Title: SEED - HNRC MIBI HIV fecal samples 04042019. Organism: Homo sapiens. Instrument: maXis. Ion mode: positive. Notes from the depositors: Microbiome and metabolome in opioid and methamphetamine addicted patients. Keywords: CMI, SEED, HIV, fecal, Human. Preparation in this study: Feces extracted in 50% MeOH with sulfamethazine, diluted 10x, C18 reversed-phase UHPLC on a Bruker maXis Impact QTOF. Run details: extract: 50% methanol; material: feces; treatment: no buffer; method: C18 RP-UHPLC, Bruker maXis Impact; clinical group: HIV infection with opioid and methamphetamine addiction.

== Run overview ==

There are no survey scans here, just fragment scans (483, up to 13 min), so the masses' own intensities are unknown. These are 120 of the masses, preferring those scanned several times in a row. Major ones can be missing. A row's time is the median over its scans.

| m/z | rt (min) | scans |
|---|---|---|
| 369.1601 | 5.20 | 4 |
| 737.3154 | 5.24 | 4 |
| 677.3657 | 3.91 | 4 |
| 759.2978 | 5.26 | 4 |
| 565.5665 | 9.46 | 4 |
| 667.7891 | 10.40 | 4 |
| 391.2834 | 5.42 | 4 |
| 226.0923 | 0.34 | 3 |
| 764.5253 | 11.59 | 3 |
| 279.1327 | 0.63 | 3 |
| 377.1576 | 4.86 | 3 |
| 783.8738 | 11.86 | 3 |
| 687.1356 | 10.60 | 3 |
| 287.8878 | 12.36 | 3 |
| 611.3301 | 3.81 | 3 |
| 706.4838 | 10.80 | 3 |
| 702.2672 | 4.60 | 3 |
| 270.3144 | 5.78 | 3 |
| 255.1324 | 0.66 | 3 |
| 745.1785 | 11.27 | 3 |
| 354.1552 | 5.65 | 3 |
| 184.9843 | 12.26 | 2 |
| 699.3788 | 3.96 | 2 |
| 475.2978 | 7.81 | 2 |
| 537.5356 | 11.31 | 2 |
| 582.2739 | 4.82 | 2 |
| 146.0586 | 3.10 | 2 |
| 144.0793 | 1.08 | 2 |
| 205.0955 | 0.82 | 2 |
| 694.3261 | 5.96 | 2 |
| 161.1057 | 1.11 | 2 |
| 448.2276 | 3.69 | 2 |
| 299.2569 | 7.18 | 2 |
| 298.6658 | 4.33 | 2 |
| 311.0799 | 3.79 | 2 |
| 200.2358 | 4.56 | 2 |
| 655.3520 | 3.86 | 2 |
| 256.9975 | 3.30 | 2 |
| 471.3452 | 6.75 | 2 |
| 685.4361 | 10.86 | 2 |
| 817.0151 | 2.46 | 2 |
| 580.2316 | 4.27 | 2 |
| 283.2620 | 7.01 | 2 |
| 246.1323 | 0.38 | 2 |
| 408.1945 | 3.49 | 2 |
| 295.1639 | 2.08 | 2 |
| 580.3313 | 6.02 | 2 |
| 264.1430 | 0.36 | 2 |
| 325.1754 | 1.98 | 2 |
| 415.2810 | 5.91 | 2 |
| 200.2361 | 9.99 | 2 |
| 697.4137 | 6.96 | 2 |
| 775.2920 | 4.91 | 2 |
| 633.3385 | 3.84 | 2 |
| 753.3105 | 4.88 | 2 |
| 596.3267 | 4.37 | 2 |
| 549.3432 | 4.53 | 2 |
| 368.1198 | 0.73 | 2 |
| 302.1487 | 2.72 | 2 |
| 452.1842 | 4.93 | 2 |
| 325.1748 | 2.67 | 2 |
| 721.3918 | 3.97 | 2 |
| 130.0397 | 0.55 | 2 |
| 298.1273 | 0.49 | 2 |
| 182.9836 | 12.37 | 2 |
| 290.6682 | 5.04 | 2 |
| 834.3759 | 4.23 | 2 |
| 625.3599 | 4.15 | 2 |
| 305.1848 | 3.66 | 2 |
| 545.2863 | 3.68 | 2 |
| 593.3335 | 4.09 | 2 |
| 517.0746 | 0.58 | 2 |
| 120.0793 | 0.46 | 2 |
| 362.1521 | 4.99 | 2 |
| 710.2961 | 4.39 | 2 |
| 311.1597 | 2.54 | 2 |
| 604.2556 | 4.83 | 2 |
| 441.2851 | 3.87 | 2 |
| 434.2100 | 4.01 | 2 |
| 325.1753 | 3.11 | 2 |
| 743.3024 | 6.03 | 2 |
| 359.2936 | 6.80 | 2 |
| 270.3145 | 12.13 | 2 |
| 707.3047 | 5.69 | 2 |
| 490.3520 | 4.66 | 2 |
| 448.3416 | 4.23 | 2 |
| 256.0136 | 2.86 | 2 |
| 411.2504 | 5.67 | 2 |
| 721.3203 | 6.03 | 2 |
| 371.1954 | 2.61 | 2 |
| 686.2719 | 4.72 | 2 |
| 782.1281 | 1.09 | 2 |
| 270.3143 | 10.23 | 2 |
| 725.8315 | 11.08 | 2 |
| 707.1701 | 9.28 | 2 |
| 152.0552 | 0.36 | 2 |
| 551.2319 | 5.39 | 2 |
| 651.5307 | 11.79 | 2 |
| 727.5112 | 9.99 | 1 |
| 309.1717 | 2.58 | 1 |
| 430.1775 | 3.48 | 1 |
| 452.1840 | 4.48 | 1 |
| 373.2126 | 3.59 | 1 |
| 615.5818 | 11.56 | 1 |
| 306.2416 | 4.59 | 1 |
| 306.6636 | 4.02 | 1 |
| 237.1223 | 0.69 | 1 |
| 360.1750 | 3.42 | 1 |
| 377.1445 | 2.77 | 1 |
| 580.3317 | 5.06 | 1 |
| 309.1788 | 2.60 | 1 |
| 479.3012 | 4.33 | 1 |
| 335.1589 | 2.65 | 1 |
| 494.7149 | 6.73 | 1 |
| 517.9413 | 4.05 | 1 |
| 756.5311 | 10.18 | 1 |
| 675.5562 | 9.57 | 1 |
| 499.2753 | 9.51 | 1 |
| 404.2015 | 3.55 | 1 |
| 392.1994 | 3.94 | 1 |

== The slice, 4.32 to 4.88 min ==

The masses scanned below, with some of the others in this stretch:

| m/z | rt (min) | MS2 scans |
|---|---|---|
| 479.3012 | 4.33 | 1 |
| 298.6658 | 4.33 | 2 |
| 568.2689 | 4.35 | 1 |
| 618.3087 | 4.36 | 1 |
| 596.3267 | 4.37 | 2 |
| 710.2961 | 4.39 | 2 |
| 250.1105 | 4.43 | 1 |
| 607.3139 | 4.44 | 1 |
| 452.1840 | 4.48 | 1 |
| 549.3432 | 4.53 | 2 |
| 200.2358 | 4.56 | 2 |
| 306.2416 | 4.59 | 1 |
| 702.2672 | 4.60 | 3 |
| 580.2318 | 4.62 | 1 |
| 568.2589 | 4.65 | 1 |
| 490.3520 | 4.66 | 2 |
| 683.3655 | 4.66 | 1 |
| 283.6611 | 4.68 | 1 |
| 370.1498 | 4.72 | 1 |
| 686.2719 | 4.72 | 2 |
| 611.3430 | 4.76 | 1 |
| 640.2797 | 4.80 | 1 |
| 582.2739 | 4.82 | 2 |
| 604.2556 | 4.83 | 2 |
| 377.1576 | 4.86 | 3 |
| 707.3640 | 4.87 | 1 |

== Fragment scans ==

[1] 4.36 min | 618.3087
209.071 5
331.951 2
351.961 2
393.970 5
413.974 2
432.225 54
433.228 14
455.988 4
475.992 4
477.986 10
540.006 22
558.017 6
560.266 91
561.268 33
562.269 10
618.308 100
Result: Ion C32H45N5NaO4S+, likely [M+Na]+ of C32H45N5O4S; structure open.

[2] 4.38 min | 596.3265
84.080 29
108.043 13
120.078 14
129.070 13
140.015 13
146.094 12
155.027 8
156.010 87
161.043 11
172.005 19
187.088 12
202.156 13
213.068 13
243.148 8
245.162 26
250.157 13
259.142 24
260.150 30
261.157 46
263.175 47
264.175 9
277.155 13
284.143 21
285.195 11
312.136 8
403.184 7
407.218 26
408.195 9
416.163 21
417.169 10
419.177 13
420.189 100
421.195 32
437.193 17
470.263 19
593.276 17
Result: Elutes with scan 1, and the two masses fit one molecule, C32H45N5O4S, as [M+Na]+ there and [M+H]+ here. That would make the ion C32H46N5O4S+.
Ranked candidates for C32H45N5O4S [M+H]+: CC(C)C(NC(=O)N(C)Cc1csc(C(C)(C)O)n1)C(=O)NC(Cc1ccccc1)CC(O)C(N)Cc1ccccc1, p=0.45 | CC(C)C1=NC(CN(C)C(=O)NC(C(=O)NC(Cc2ccccc2)CC(O)C(N)Cc2ccccc2)C(C)C)=CS1=O, p=0.03 | CC(C)c1scc(CN(C)C(=O)NC(C(=O)NC(Cc2ccccc2)CC(O)C(N)Cc2ccccc2)C(C)C)[n+]1[O-], p=0.03 | other, p=0.49
Peaks: 416.163: C21H26N3O4S+ | 261.157: C15H21N2O2+ | 245.162: C15H21N2O+ | 202.156: C14H20N+ | 187.088: C8H15N2OS+ | 172.005: C6H6NO3S+ | 161.043: C7H5N4O+ | 156.010: C6H6NO2S+ | 155.027: C6H7N2OS+ | 146.094: C10H12N+ | 140.015: C6H6NOS+ | 120.078: C8H10N+ | 108.043: C6H6NO+ | 84.080: C5H10N+

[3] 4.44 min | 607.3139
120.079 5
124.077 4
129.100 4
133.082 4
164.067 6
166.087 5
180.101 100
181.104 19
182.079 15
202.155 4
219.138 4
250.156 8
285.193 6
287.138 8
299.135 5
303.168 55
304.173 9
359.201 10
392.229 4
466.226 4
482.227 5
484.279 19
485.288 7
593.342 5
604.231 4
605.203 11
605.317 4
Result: Ion C33H43N4O7+, likely [M+H]+ of C33H42N4O7; structure open. Likely class: Tetrapyrroles and derivatives.
Peaks: 466.226: C26H32N3O5+ | 285.193: C18H25N2O+ | 250.156: C18H20N+ | 182.079: C9H12NO3+ | 180.101: C10H14NO2+ | 129.100: C6H13N2O+ | 120.079: C8H10N+

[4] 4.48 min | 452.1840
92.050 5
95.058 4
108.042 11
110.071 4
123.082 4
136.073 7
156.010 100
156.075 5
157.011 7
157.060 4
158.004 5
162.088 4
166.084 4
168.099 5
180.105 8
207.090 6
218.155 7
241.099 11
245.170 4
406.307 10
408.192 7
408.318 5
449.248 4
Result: Ion C21H30N3O6S+, likely [M+H]+ of C21H29N3O6S; structure open. Likely class: Benzene and substituted derivatives.
Ranked candidates for C21H29N3O6S [M+H]+: CC(C)CN(CC(O)C(Cc1ccc(O)cc1)NC(=O)O)S(=O)(=O)c1ccc(N)cc1 (in silico), p=0.14 | other, p=0.86
Peaks: 408.192: C20H30N3O4S+ | 218.155: C11H24NOS+ | 207.090: C14H11N2+ | 180.105: C7H18NO2S+ | 168.099: C9H14NO2+ | 166.084: C9H12NO2+ | 162.088: C10H12NO+ | 157.060: C6H9N2O3+ | 156.075: C6H10N3O2+ | 156.010: C6H6NO2S+ | 136.073: C8H10NO+ | 110.071: C5H8N3+ | 108.042: C6H6NO+ | 95.058: C5H7N2+ | 92.050: C6H6N+

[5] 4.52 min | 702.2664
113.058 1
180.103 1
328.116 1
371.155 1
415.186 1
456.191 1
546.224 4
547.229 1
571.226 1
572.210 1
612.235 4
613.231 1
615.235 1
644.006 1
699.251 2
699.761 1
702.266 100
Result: Tentative formulas, best first: C28H49NO17P+, score 0.08.

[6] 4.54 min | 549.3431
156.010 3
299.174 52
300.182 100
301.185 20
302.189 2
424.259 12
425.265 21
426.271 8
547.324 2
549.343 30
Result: Ion C32H45N4O4+, likely [M+H]+ of C32H44N4O4; structure open. A better scan would help confirm this.
Peaks: 549.343: precursor | 425.265: C27H37O4+

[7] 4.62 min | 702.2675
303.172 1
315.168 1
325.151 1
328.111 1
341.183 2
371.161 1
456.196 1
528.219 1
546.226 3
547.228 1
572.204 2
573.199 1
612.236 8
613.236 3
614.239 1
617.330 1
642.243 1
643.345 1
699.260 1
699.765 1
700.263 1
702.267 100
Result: Tentative formulas, best first: C42H40NO9+, score 0.09.

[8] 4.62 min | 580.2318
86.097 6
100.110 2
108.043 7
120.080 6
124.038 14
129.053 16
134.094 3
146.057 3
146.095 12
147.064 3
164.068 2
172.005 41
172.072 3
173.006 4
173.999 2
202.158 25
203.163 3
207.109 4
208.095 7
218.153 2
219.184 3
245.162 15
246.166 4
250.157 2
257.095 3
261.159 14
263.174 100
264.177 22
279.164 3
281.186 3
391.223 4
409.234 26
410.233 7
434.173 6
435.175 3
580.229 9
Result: Low-mass fragments fit 146.095 C10H12N+, 120.080 C8H10N+, 86.097 C5H12N+.

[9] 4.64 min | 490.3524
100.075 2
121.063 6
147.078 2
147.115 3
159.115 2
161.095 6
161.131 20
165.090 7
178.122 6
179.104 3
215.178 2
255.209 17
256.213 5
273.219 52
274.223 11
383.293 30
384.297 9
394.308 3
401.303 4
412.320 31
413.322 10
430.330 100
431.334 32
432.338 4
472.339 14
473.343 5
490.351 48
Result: Ion C29H48NO5+, likely [M+H]+ of C29H47NO5; structure open. Likely class: Steroids and steroid derivatives. A better scan would help confirm this.
Peaks: 490.351: precursor | 472.339: C29H46NO4+ | 430.330: C27H44NO3+ | 412.320: C27H42NO2+ | 383.293: C26H39O2+ | 273.219: C19H29O+ | 255.209: C19H27+ | 178.122: C11H16NO+ | 165.090: C10H13O2+ | 161.131: C12H17+ | 161.095: C11H13O+ | 121.063: C8H9O+

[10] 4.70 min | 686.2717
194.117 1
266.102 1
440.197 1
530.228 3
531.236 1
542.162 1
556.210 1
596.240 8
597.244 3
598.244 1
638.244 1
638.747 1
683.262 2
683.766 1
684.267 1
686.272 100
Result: Tentative formulas, best first: C42H40NO8+, score 0.10.

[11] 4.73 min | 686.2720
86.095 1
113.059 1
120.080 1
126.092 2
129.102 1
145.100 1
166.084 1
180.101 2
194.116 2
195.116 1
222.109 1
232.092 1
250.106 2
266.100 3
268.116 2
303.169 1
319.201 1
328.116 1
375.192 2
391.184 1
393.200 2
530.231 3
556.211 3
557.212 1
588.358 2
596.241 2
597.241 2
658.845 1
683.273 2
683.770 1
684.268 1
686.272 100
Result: Low-mass fragments fit 126.092 C7H12NO+, 86.095 C5H12N+. Tentative formulas, best first: C42H40NO8+, score 0.11.

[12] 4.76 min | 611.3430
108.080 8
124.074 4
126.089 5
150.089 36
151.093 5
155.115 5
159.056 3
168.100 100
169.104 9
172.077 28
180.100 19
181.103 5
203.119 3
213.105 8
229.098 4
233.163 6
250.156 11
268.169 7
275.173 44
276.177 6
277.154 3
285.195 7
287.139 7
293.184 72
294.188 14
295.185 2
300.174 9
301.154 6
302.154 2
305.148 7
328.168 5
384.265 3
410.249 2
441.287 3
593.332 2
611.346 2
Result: Ion C33H47N4O7+, likely [M+H]+ of C33H46N4O7; structure open.
Peaks: 328.168: C23H22NO+ | 285.195: C18H25N2O+ | 275.173: C16H23N2O2+ | 268.169: C18H22NO+ | 250.156: C18H20N+ | 233.163: C14H21N2O+ | 213.105: C6H17N2O6+ | 180.100: C10H14NO2+ | 168.100: C9H14NO2+ | 155.115: C8H15N2O+ | 150.089: C9H12NO+ | 124.074: C7H10NO+ | 108.080: C7H10N+

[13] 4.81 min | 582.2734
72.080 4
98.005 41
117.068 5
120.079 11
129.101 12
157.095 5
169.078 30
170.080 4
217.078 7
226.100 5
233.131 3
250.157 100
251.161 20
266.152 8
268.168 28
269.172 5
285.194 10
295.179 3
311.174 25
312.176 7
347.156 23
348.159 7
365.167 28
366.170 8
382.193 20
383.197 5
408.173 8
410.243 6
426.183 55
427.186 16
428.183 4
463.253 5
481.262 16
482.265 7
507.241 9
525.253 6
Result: [M+H]+ of C30H39N5O5S; best candidate, uncertain: CNC(=O)NC(C(=O)NC(Cc1ccccc1)CC(O)C(Cc1ccccc1)NC(=O)OCc1cncs1)C(C)C.
Ranked candidates for C30H39N5O5S [M+H]+: CNC(=O)NC(C(=O)NC(Cc1ccccc1)CC(O)C(Cc1ccccc1)NC(=O)OCc1cncs1)C(C)C, p=0.65 | other, p=0.35
Peaks: 525.253: C28H37N4O4S+ | 507.241: C28H35N4O3S+ | 226.100: C10H16N3OS+ | 169.078: C8H13N2S+ | 157.095: C7H13N2O2+ | 129.101: C6H13N2O+ | 120.079: C8H10N+ | 117.068: C9H9+ | 98.005: C4H4NS+

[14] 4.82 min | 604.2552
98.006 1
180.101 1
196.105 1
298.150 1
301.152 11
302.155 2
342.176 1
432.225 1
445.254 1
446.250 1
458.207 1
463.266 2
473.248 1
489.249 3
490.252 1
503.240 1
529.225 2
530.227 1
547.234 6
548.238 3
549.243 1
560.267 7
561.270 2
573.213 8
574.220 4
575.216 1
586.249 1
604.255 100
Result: Appears at about the same time as scan 13, and the two masses fit one molecule, C30H39N5O5S, as [M+H]+ there and [M+Na]+ here. [M+Na]+ of C30H39N5O5S; best candidate, uncertain: CNC(=O)NC(C(=O)NC(Cc1ccccc1)CC(O)C(Cc1ccccc1)NC(=O)OCc1cncs1)C(C)C. Likely class: Carboxylic acids and derivatives. Another ion of the same compound would help confirm this.
Peaks: 604.255: precursor | 573.213: C29H34N4NaO5S+ | 560.267: C29H39N5NaO3S+ | 529.225: C30H33N4O3S+ | 180.101: C10H14NO2+ | 98.006: C4H4NS+

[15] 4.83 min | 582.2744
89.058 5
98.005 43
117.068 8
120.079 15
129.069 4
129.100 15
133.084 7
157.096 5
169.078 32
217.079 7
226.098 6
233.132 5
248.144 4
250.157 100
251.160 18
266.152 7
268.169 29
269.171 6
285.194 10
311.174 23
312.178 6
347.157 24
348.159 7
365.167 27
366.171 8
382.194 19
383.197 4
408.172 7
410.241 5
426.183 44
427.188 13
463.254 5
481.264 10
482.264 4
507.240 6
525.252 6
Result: [M+H]+ of C30H39N5O5S; best candidate, uncertain: CNC(=O)NC(C(=O)NC(Cc1ccccc1)CC(O)C(Cc1ccccc1)NC(=O)OCc1cncs1)C(C)C.
Ranked candidates for C30H39N5O5S [M+H]+: CNC(=O)NC(C(=O)NC(Cc1ccccc1)CC(O)C(Cc1ccccc1)NC(=O)OCc1cncs1)C(C)C, p=0.65 | other, p=0.35
Peaks: 525.252: C28H37N4O4S+ | 507.240: C28H35N4O3S+ | 481.264: C28H37N2O5+ | 226.098: C10H16N3OS+ | 169.078: C8H13N2S+ | 157.096: C7H13N2O2+ | 129.100: C6H13N2O+ | 120.079: C8H10N+ | 117.068: C9H9+ | 98.005: C4H4NS+

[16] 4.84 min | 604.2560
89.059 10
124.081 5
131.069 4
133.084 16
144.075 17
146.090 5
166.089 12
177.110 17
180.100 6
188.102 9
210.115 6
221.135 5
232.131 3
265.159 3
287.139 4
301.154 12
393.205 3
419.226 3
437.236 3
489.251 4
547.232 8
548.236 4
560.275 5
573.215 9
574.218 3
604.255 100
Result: Appears at about the same time as scan 13, and the two masses fit one molecule, C30H39N5O5S, as [M+H]+ there and [M+Na]+ here. [M+Na]+ of C30H39N5O5S; best candidate, uncertain: CNC(=O)NC(C(=O)NC(Cc1ccccc1)CC(O)C(Cc1ccccc1)NC(=O)OCc1cncs1)C(C)C. Another ion of the same compound would help confirm this.
Peaks: 604.255: precursor | 560.275: C29H39N5NaO5+ | 210.115: C8H20NO3S+ | 180.100: C10H14NO2+ | 166.089: C6H16NO2S+ | 146.090: C5H12N3O2+ | 144.075: C5H10N3O2+ | 131.069: C6H11O3+

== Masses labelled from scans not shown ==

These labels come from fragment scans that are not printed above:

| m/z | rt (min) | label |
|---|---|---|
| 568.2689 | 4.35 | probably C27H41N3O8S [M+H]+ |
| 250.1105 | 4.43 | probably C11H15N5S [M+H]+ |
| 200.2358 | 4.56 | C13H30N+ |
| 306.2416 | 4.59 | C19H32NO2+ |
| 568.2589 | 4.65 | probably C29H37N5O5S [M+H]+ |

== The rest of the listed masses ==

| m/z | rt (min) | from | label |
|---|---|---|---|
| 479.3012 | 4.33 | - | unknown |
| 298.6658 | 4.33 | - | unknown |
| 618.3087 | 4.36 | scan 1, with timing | probably [M+Na]+ of the molecule that gives 596.3267 (C32H45N5O4S) |
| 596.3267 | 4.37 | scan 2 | probably C32H45N5O4S [M+H]+ |
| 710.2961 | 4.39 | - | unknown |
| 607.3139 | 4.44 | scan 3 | probably C33H42N4O7 [M+H]+ |
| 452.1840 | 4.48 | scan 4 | probably C21H29N3O6S [M+H]+ |
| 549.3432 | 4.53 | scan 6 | probably C32H44N4O4 [M+H]+ |
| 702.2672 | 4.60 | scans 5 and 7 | unknown |
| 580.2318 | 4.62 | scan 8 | unknown |
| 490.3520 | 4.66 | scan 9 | probably C29H47NO5 [M+H]+ |
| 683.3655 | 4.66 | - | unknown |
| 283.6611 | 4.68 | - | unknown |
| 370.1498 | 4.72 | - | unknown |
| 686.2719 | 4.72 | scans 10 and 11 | unknown |
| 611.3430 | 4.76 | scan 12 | probably C33H46N4O7 [M+H]+ |
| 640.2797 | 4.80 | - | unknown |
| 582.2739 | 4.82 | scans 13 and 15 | tentatively CNC(=O)NC(C(=O)NC(Cc1ccccc1)CC(O)C(Cc1ccccc1)NC(=O)OCc1cncs1)C(C)C, C30H39N5O5S [M+H]+ |
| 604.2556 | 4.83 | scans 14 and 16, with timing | probably [M+Na]+ of the molecule that gives 582.2739 (C30H39N5O5S) |
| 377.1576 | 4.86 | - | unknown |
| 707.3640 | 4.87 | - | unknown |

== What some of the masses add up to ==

- At 4.37 min, 2 masses probably come from one molecule, C32H45N5O4S: 596.3267 [M+H]+ and 618.3087 [M+Na]+.
- At 4.82 min, 2 masses probably come from one molecule, tentatively CNC(=O)NC(C(=O)NC(Cc1ccccc1)CC(O)C(Cc1ccccc1)NC(=O)OCc1cncs1)C(C)C (C30H39N5O5S): 582.2739 [M+H]+ and 604.2556 [M+Na]+.